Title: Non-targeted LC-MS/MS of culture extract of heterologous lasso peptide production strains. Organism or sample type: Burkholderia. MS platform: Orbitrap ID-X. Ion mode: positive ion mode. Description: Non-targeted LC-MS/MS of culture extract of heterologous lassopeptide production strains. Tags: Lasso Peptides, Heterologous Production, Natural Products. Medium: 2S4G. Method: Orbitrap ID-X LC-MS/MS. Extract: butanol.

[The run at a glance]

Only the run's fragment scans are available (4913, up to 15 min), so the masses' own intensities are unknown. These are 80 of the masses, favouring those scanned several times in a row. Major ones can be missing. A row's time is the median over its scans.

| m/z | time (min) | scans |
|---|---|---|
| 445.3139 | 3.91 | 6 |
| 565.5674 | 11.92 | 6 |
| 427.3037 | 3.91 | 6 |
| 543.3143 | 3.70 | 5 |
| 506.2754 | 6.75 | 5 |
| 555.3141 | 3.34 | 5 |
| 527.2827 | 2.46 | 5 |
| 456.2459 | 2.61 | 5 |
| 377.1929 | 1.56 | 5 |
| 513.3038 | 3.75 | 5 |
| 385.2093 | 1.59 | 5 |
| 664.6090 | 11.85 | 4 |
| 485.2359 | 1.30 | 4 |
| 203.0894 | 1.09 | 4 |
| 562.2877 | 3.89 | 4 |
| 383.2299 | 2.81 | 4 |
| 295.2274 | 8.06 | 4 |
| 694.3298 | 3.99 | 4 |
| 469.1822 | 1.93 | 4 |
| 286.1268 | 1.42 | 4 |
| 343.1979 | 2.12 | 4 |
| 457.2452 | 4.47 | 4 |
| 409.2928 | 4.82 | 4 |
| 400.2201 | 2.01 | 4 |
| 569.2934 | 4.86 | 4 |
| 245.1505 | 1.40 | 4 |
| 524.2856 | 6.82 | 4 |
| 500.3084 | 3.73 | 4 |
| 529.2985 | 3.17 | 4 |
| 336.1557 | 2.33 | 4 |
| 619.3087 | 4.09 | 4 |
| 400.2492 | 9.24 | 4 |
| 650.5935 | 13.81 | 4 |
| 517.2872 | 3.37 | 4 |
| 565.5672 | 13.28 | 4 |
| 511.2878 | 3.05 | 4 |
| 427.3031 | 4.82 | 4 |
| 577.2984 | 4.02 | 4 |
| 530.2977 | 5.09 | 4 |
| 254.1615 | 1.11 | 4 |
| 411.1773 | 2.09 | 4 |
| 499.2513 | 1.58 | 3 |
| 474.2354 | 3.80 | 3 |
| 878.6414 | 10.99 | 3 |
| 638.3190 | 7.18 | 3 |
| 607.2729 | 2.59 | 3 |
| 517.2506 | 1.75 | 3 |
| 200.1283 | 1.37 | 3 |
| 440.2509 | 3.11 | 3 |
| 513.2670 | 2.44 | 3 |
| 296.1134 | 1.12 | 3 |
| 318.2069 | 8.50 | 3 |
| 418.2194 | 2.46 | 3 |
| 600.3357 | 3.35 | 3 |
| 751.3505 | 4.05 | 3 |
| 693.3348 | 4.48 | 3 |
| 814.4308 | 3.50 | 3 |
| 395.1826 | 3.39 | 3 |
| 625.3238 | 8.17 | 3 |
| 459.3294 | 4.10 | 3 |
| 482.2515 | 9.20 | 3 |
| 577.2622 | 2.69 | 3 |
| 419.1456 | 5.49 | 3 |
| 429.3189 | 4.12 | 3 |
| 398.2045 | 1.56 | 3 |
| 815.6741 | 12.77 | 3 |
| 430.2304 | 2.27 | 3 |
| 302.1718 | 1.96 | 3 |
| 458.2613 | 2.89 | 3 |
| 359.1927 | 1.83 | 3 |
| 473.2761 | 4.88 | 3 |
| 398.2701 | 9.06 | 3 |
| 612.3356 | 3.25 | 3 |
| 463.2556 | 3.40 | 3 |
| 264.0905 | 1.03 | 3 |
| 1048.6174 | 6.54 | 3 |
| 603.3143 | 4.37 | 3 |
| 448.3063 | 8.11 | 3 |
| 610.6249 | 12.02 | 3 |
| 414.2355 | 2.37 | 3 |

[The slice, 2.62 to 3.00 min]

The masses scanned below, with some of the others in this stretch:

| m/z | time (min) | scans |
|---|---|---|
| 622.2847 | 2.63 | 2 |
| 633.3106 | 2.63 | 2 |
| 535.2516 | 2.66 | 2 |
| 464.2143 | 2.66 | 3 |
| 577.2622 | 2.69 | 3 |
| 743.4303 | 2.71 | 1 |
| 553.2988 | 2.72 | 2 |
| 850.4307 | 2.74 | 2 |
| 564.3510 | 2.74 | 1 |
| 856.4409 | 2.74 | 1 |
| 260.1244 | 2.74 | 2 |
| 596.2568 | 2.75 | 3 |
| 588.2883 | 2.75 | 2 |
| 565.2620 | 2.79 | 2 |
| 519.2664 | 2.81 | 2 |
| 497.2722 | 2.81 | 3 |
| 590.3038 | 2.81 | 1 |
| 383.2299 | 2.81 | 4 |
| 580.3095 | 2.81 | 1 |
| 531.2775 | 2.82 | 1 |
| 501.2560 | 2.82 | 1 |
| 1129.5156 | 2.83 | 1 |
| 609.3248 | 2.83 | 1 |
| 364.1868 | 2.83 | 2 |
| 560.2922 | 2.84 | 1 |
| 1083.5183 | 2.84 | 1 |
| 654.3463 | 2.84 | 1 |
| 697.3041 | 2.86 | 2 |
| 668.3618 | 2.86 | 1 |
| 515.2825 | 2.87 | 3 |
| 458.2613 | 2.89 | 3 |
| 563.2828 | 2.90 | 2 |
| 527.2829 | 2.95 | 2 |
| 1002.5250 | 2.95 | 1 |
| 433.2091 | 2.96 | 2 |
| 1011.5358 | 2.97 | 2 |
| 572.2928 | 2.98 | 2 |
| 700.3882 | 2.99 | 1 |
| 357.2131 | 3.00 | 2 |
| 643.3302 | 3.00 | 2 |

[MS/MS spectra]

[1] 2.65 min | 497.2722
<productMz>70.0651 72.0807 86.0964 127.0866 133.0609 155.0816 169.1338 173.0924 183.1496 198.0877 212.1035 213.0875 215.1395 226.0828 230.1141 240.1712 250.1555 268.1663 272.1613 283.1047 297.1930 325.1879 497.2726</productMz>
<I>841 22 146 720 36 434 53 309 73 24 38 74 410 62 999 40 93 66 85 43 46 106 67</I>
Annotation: Tentatively CCC(C)C(NC(=O)C1CCCN1C(=O)CN)C(=O)N1CCCC1C(=O)NC(CC(N)=O)C(=O)O or a related isomer (C22H36N6O7, [M+H]+). Class: Polypeptides.
Assigned peaks:
m/z 70.0651 C4H8N+
m/z 86.0964 C5H12N+
m/z 127.0866 C6H11N2O+
m/z 155.0816 C7H11N2O2+
m/z 169.1338 C9H17N2O+
m/z 173.0924 C7H13N2O3+
m/z 183.1496 C10H19N2O+
m/z 215.1395 C10H19N2O3+
m/z 226.0828 C9H12N3O4+
m/z 230.1141 C9H16N3O4+
m/z 240.1712 C12H22N3O2+
m/z 250.1555 C13H20N3O2+
m/z 268.1663 C13H22N3O3+
m/z 272.1613 C12H22N3O4+
m/z 283.1047 C11H15N4O5+
m/z 297.1930 C14H25N4O3+
m/z 325.1879 C15H25N4O4+
m/z 497.2726 C22H37N6O7+ precursor
Possible structures for C22H36N6O7 [M+H]+ (probability):
0.20 CCC(C)C(NC(=O)C1CCCN1C(=O)CN)C(=O)N1CCCC1C(=O)NC(CC(N)=O)C(=O)O
0.06 CC(C)CC(NC(=O)C1CCCN1C(=O)CN)C(=O)N1CCCC1C(=O)NC(CC(N)=O)C(=O)O (in silico)
0.74 something else

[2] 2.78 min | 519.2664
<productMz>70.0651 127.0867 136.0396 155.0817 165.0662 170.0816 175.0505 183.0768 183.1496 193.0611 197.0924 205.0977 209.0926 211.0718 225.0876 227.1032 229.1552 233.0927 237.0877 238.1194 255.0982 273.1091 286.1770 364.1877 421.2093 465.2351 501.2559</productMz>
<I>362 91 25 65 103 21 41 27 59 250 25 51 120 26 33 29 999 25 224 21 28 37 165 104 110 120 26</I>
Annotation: Likely formula C22H38N4O10 ([M+H]+, ion C22H39N4O10+).
Assigned peaks:
m/z 70.0651 C4H8N+
m/z 127.0867 C6H11N2O+
m/z 155.0817 C7H11N2O2+
m/z 165.0662 C8H9N2O2+
m/z 175.0505 C9H7N2O2+
m/z 183.1496 C10H19N2O+
m/z 193.0611 C9H9N2O3+
m/z 205.0977 C11H13N2O2+
m/z 209.0926 C10H13N2O3+
m/z 229.1552 C11H21N2O3+
m/z 237.0877 C11H13N2O4+
m/z 286.1770 C13H24N3O4+
m/z 364.1877 C20H28O6+•
m/z 421.2093 C20H29N4O6+
m/z 465.2351 C22H33N4O7+ loss of 3 H2O

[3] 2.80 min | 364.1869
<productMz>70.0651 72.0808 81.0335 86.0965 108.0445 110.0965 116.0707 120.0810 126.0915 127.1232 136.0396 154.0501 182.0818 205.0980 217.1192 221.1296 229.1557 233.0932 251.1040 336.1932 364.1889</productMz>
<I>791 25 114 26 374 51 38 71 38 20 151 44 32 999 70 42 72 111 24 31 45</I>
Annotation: Likely formula C18H25N3O5 ([M+H]+, ion C18H26N3O5+).
Assigned peaks:
m/z 70.0651 C4H8N+
m/z 81.0335 C5H5O+
m/z 108.0445 C6H6NO+
m/z 110.0965 C7H12N+
m/z 120.0810 C8H10N+
m/z 136.0396 C7H6NO2+
m/z 154.0501 C7H8NO3+
m/z 205.0980 C11H13N2O2+
m/z 217.1192 C9H17N2O4+
m/z 229.1557 C11H21N2O3+
m/z 233.0932 C12H13N2O3+
m/z 364.1889 C18H26N3O5+ precursor

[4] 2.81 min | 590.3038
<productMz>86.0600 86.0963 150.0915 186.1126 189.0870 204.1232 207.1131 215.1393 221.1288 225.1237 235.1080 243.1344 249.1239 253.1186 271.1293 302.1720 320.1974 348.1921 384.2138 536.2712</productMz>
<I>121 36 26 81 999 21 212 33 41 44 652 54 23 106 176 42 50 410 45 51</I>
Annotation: Fragments with one fitting formula: 86.0600 C4H8NO+. No confident formula. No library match.

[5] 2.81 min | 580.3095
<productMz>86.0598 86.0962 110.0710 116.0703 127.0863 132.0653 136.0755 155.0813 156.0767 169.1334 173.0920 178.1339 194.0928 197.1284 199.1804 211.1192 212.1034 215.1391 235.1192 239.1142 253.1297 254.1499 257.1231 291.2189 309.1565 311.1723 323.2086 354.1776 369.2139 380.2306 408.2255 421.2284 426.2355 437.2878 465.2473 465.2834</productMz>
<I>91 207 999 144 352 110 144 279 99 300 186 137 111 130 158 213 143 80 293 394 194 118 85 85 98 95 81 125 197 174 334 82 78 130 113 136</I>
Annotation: Ion formula probably C26H42N7O8+. This ion alone may not settle the call.
Assigned peaks:
m/z 86.0598 C4H8NO+
m/z 86.0962 C5H12N+
m/z 110.0710 C5H8N3+
m/z 116.0703 C5H10NO2+
m/z 127.0863 C6H11N2O+
m/z 132.0653 C5H10NO3+
m/z 136.0755 C8H10NO+
m/z 155.0813 C7H11N2O2+
m/z 156.0767 C6H10N3O2+
m/z 169.1334 C9H17N2O+
m/z 173.0920 C7H13N2O3+
m/z 178.1339 C10H16N3+
m/z 194.0928 C9H12N3O2+
m/z 197.1284 C10H17N2O2+
m/z 199.1804 C11H23N2O+
m/z 211.1192 C9H15N4O2+
m/z 212.1034 C9H14N3O3+
m/z 215.1391 C10H19N2O3+
m/z 235.1192 C11H15N4O2+
m/z 239.1142 C10H15N4O3+
m/z 253.1297 C11H17N4O3+
m/z 254.1499 C12H20N3O3+
m/z 257.1231 C9H21O8+
m/z 291.2189 C16H27N4O+
m/z 309.1565 C14H21N4O4+
m/z 311.1723 C14H23N4O4+
m/z 323.2086 C16H27N4O3+
m/z 354.1776 C15H24N5O5+
m/z 369.2139 C17H29N4O5+
m/z 421.2284 C17H33N4O8+
m/z 426.2355 C19H32N5O6+
m/z 437.2878 C21H37N6O4+

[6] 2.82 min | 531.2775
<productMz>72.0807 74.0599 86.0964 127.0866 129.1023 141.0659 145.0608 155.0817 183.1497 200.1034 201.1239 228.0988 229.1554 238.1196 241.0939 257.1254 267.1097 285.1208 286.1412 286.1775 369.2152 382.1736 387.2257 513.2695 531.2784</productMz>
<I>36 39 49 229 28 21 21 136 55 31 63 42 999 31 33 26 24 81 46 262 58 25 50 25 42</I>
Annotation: Likely formula C22H38N6O9 ([M+H]+, ion C22H39N6O9+). Class: Polypeptides. A better scan would help confirm this.
Assigned peaks:
m/z 86.0964 C5H12N+
m/z 127.0866 C6H11N2O+
m/z 155.0817 C7H11N2O2+
m/z 183.1497 C10H19N2O+
m/z 201.1239 C9H17N2O3+
m/z 228.0988 C9H14N3O4+
m/z 229.1554 C11H21N2O3+
m/z 531.2784 C22H39N6O9+ precursor

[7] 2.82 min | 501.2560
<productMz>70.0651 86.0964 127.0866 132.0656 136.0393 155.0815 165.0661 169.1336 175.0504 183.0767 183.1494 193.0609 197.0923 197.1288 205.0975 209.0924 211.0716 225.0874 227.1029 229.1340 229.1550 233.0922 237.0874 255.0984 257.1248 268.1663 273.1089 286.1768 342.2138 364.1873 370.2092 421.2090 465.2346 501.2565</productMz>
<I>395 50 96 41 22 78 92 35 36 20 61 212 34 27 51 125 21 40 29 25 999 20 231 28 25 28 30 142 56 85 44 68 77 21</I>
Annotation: Appears at about the same time as scan 2, and together they fit one molecule, C22H38N4O10, as [M+H]+ there and [M+H-H2O]+ here. The ion is then C22H37N4O9+.
Assigned peaks:
m/z 70.0651 C4H8N+
m/z 86.0964 C5H12N+
m/z 127.0866 C6H11N2O+
m/z 132.0656 C5H10NO3+
m/z 155.0815 C7H11N2O2+
m/z 165.0661 C8H9N2O2+
m/z 183.1494 C10H19N2O+
m/z 193.0609 C9H9N2O3+
m/z 205.0975 C11H13N2O2+
m/z 209.0924 C10H13N2O3+
m/z 225.0874 C10H13N2O4+
m/z 229.1550 C11H21N2O3+
m/z 237.0874 C11H13N2O4+
m/z 286.1768 C13H24N3O4+
m/z 364.1873 C18H26N3O5+
m/z 421.2090 C20H29N4O6+
m/z 465.2346 C22H33N4O7+ loss of 2 H2O
m/z 501.2565 C22H37N4O9+ precursor

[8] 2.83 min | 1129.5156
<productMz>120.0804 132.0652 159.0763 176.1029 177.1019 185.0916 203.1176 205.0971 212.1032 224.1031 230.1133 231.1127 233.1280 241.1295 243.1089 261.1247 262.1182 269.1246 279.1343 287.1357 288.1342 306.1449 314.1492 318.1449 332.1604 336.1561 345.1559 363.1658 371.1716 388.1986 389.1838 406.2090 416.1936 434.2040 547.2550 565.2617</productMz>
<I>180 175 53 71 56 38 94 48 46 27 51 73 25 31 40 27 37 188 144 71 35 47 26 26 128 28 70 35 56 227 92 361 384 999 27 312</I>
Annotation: Likely formula C25H36N6O9 ([2M+H]+, ion C50H73N12O18+). This ion alone may not settle the call.
Assigned peaks:
m/z 120.0804 C8H10N+
m/z 132.0652 C5H10NO3+
m/z 159.0763 C6H11N2O3+
m/z 176.1029 C6H14N3O3+
m/z 177.1019 C10H13N2O+
m/z 203.1176 C12H15N2O+
m/z 205.0971 C11H13N2O2+
m/z 212.1032 C9H14N3O3+
m/z 230.1133 C9H16N3O4+
m/z 231.1127 C13H15N2O2+
m/z 269.1246 C11H17N4O4+
m/z 306.1449 C15H20N3O4+
m/z 332.1604 C17H22N3O4+

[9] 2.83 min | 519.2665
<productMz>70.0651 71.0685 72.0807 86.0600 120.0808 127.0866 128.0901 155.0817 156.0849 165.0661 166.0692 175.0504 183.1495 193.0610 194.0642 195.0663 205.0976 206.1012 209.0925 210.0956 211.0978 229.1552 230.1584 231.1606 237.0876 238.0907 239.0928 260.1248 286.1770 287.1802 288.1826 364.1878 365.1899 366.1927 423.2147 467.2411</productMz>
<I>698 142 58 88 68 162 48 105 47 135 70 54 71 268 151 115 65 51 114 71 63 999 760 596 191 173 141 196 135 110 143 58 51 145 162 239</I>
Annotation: Likely formula C22H38N4O10 ([M+H]+, ion C22H39N4O10+). A better scan would help confirm this.
Assigned peaks:
m/z 70.0651 C4H8N+
m/z 72.0807 C4H10N+
m/z 86.0600 C4H8NO+
m/z 120.0808 C8H10N+
m/z 127.0866 C6H11N2O+
m/z 155.0817 C7H11N2O2+
m/z 165.0661 C8H9N2O2+
m/z 175.0504 C9H7N2O2+
m/z 183.1495 C10H19N2O+
m/z 193.0610 C9H9N2O3+
m/z 195.0663 C11H7N4+
m/z 205.0976 C11H13N2O2+
m/z 209.0925 C10H13N2O3+
m/z 211.0978 C12H11N4+
m/z 229.1552 C11H21N2O3+
m/z 231.1606 C13H19N4+
m/z 237.0876 C11H13N2O4+
m/z 239.0928 C13H11N4O+
m/z 260.1248 C10H18N3O5+
m/z 286.1770 C13H24N3O4+
m/z 288.1826 C17H24N2O2+•
m/z 366.1927 C19H28NO6+

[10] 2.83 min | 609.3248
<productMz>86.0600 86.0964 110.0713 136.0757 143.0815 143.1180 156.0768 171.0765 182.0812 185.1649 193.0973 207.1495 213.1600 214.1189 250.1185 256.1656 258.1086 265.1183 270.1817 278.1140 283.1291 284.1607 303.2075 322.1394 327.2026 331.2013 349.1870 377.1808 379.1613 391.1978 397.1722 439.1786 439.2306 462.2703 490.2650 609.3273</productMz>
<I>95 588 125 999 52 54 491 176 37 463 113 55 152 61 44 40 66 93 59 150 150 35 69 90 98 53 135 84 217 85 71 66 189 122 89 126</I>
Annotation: Tentatively CCC(C)C(N)C(=O)NC(C(=O)NCC(=O)NCC(=O)NC(Cc1ccc(O)cc1)C(=O)NC(C(=O)O)C(C)O)C(C)C or a related isomer (C28H44N6O9, [M+H]+). Class: Polypeptides.
Assigned peaks:
m/z 86.0600 C4H8NO+
m/z 86.0964 C5H12N+
m/z 110.0713 C5H8N3+
m/z 136.0757 C8H10NO+
m/z 143.0815 C6H11N2O2+
m/z 143.1180 C7H15N2O+
m/z 156.0768 C6H10N3O2+
m/z 171.0765 C7H11N2O3+
m/z 185.1649 C10H21N2O+
m/z 193.0973 C10H13N2O2+
m/z 207.1495 C12H19N2O+
m/z 213.1600 C11H21N2O2+
m/z 214.1189 C9H16N3O3+
m/z 250.1185 C12H16N3O3+
m/z 258.1086 C10H16N3O5+
m/z 265.1183 C13H17N2O4+
m/z 270.1817 C13H24N3O3+
m/z 278.1140 C13H16N3O4+
m/z 283.1291 C13H19N2O5+
m/z 303.2075 C18H27N2O2+
m/z 322.1394 C15H20N3O5+
m/z 331.2013 C19H27N2O3+
m/z 379.1613 C17H23N4O6+
m/z 397.1722 C17H25N4O7+
m/z 439.2306 C19H31N6O6+
m/z 490.2650 C24H36N5O6+
m/z 609.3273 C28H45N6O9+ precursor
Possible structures for C28H44N6O9 [M+H]+ (probability):
0.13 CCC(C)C(N)C(=O)NC(C(=O)NCC(=O)NCC(=O)NC(Cc1ccc(O)cc1)C(=O)NC(C(=O)O)C(C)O)C(C)C
0.87 something else

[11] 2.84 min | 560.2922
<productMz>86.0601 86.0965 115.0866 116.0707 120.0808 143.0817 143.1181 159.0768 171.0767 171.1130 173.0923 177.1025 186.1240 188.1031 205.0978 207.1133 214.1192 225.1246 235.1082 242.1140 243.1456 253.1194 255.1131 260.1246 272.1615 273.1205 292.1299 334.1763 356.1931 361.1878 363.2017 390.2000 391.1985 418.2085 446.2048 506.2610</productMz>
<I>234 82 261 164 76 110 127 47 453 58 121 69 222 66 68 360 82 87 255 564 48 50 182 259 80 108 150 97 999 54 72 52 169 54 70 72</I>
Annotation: Likely formula C24H41N5O10 ([M+H]+, ion C24H42N5O10+). Class: Polypeptides. A better scan would help confirm this.
Assigned peaks:
m/z 86.0601 C4H8NO+
m/z 86.0965 C5H12N+
m/z 115.0866 C5H11N2O+
m/z 116.0707 C5H10NO2+
m/z 120.0808 C8H10N+
m/z 143.0817 C6H11N2O2+
m/z 143.1181 C7H15N2O+
m/z 159.0768 C6H11N2O3+
m/z 171.0767 C7H11N2O3+
m/z 171.1130 C8H15N2O2+
m/z 173.0923 C7H13N2O3+
m/z 177.1025 C10H13N2O+
m/z 186.1240 C8H16N3O2+
m/z 188.1031 C7H14N3O3+
m/z 205.0978 C11H13N2O2+
m/z 207.1133 C11H15N2O2+
m/z 214.1192 C9H16N3O3+
m/z 235.1082 C12H15N2O3+
m/z 242.1140 C10H16N3O4+
m/z 243.1456 C10H19N4O3+
m/z 253.1194 C12H17N2O4+
m/z 255.1131 C15H15N2O2+
m/z 260.1246 C10H18N3O5+
m/z 272.1615 C12H22N3O4+
m/z 292.1299 C14H18N3O4+
m/z 334.1763 C17H24N3O4+
m/z 391.1985 C21H29NO6+•
m/z 418.2085 C19H32NO9+
m/z 506.2610 C24H36N5O7+ loss of 3 H2O
Possible structures for C24H41N5O10 [M+H]+ (probability):
0.10 CCC(C)C(NC(=O)C(CCC(=O)O)NC(=O)C(N)C(C)O)C(=O)N1CCCC1C(=O)NC(C(=O)O)C(C)O (in silico)
0.06 CC(C)CC(NC(=O)C(CCC(=O)O)NC(=O)C(N)C(C)O)C(=O)N1CCCC1C(=O)NC(C(=O)O)C(C)O (in silico)
0.84 something else

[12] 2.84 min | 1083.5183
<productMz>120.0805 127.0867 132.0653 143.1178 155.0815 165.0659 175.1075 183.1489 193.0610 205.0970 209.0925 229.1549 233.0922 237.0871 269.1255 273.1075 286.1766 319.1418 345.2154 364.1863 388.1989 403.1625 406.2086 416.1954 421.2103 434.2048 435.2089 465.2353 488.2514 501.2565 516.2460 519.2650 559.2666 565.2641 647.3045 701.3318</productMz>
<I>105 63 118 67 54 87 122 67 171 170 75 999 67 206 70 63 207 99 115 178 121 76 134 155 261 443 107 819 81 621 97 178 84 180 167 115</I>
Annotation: Fragments with one fitting formula: 155.0815 C7H11N2O2+, 143.1178 C7H15N2O+, 132.0653 C5H10NO3+, 127.0867 C6H11N2O+, 120.0805 C8H10N+. No confident formula. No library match.

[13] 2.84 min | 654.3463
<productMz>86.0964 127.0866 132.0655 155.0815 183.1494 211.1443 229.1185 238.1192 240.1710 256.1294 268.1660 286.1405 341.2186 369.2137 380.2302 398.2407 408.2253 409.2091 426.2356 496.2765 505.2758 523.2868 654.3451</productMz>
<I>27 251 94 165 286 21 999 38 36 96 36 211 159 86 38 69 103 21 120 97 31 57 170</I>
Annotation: Likely formula C29H47N7O10 ([M+H]+, ion C29H48N7O10+). Class: Polypeptides.
Assigned peaks:
m/z 127.0866 C6H11N2O+
m/z 132.0655 C5H10NO3+
m/z 155.0815 C7H11N2O2+
m/z 183.1494 C10H19N2O+
m/z 229.1185 C10H17N2O4+
m/z 256.1294 C11H18N3O4+
m/z 341.2186 C16H29N4O4+
m/z 369.2137 C17H29N4O5+
m/z 398.2407 C18H32N5O5+
m/z 408.2253 C19H30N5O5+
m/z 426.2356 C19H32N5O6+
m/z 496.2765 C23H38N5O7+
m/z 523.2868 C24H39N6O7+
m/z 654.3451 C29H48N7O10+ precursor

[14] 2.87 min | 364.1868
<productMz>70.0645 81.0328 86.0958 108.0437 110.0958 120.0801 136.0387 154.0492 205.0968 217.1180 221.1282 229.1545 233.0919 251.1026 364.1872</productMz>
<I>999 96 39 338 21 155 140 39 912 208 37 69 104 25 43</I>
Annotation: Likely formula C18H25N3O5 ([M+H]+, ion C18H26N3O5+).
Assigned peaks:
m/z 70.0645 C4H8N+
m/z 81.0328 C5H5O+
m/z 108.0437 C6H6NO+
m/z 120.0801 C8H10N+
m/z 136.0387 C7H6NO2+
m/z 205.0968 C11H13N2O2+
m/z 217.1180 C9H17N2O4+
m/z 229.1545 C11H21N2O3+
m/z 233.0919 C12H13N2O3+
m/z 364.1872 C18H26N3O5+ precursor

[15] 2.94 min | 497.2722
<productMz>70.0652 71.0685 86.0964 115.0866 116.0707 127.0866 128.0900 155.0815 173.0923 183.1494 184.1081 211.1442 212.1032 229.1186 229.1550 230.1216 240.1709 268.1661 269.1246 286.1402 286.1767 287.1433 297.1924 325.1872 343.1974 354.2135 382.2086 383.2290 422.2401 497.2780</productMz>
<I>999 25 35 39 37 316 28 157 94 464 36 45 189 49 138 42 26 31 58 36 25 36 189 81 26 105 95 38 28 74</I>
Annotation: Likely formula C22H36N6O7 ([M+H]+, ion C22H37N6O7+). Class: Polypeptides.
Assigned peaks:
m/z 70.0652 C4H8N+
m/z 127.0866 C6H11N2O+
m/z 155.0815 C7H11N2O2+
m/z 173.0923 C7H13N2O3+
m/z 183.1494 C10H19N2O+
m/z 211.1442 C11H19N2O2+
m/z 212.1032 C9H14N3O3+
m/z 229.1186 C10H17N2O4+
m/z 229.1550 C11H21N2O3+
m/z 269.1246 C11H17N4O4+
m/z 297.1924 C14H25N4O3+
m/z 325.1872 C15H25N4O4+
m/z 354.2135 C16H28N5O4+
m/z 382.2086 C17H28N5O5+

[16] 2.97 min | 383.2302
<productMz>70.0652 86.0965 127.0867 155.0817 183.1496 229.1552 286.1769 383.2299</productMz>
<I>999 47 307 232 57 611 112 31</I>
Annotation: Likely formula C18H30N4O5 ([M+H]+, ion C18H31N4O5+).
Assigned peaks:
m/z 70.0652 C4H8N+
m/z 86.0965 C5H12N+
m/z 127.0867 C6H11N2O+
m/z 155.0817 C7H11N2O2+
m/z 183.1496 C10H19N2O+
m/z 229.1552 C11H21N2O3+
m/z 286.1769 C13H24N3O4+ loss of C5H7NO
m/z 383.2299 C18H31N4O5+ precursor
Possible structures for C18H30N4O5 [M+H]+ (probability):
0.10 CC(C)CC(NC(=O)C1CCCN1C(=O)C1CCCN1C(=O)CN)C(=O)O (in silico)
0.06 CCC(C)C(NC(=O)C1CCCN1C(=O)C1CCCN1C(=O)CN)C(=O)O (in silico)
0.84 something else

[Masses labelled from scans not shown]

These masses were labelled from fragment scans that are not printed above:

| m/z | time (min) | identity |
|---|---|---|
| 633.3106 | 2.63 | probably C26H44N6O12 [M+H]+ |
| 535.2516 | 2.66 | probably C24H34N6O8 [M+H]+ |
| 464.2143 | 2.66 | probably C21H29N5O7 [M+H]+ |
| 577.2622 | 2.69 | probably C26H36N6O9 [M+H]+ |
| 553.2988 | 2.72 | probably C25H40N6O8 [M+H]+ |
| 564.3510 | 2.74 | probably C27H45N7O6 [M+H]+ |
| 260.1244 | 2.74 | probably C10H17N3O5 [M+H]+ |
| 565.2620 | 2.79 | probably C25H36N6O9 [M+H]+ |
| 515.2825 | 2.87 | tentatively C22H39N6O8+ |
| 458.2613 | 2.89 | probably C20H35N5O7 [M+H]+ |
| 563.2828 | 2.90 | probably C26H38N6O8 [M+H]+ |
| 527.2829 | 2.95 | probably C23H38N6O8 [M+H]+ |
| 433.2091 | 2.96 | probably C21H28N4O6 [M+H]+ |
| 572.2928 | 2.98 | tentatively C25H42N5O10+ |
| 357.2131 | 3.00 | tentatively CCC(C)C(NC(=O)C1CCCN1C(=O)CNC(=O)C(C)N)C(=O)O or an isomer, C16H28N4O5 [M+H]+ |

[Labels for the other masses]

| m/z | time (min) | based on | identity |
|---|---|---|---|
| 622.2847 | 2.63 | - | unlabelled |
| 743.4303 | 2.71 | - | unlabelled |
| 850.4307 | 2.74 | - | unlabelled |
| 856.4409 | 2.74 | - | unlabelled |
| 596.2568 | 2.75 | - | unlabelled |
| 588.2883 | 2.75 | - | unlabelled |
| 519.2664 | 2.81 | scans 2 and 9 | probably C22H38N4O10 [M+H]+ |
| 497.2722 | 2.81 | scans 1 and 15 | tentatively CCC(C)C(NC(=O)C1CCCN1C(=O)CN)C(=O)N1CCCC1C(=O)NC(CC(N)=O)C(=O)O or an isomer, C22H36N6O7 [M+H]+ |
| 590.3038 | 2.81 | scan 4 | unlabelled |
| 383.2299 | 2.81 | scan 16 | probably C18H30N4O5 [M+H]+ |
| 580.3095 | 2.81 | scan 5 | tentatively C26H42N7O8+ |
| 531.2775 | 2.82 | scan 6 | probably C22H38N6O9 [M+H]+ |
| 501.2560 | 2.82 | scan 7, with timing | probably [M+H-H2O]+ of the molecule that gives 519.2664 (C22H38N4O10) |
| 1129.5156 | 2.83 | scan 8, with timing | probably [2M+H]+ of the molecule that gives 565.2620 (C25H36N6O9) |
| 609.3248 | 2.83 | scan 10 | tentatively CCC(C)C(N)C(=O)NC(C(=O)NCC(=O)NCC(=O)NC(Cc1ccc(O)cc1)C(=O)NC(C(=O)O)C(C)O)C(C)C or an isomer, C28H44N6O9 [M+H]+ |
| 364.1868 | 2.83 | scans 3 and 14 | probably C18H25N3O5 [M+H]+ |
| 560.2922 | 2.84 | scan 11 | probably C24H41N5O10 [M+H]+ |
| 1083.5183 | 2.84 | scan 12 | unlabelled |
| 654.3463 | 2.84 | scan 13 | probably C29H47N7O10 [M+H]+ |
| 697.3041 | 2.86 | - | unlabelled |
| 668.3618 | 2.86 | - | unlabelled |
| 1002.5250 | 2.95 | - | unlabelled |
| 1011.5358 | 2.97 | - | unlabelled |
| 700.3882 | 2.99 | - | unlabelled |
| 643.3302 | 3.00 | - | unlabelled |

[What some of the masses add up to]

- At 2.79 min, 2 masses probably come from one molecule, C25H36N6O9: 565.2620 [M+H]+ and 1129.5156 [2M+H]+.
- At 2.81 min, 2 masses probably come from one molecule, C22H38N4O10: 519.2664 [M+H]+ and 501.2560 [M+H-H2O]+.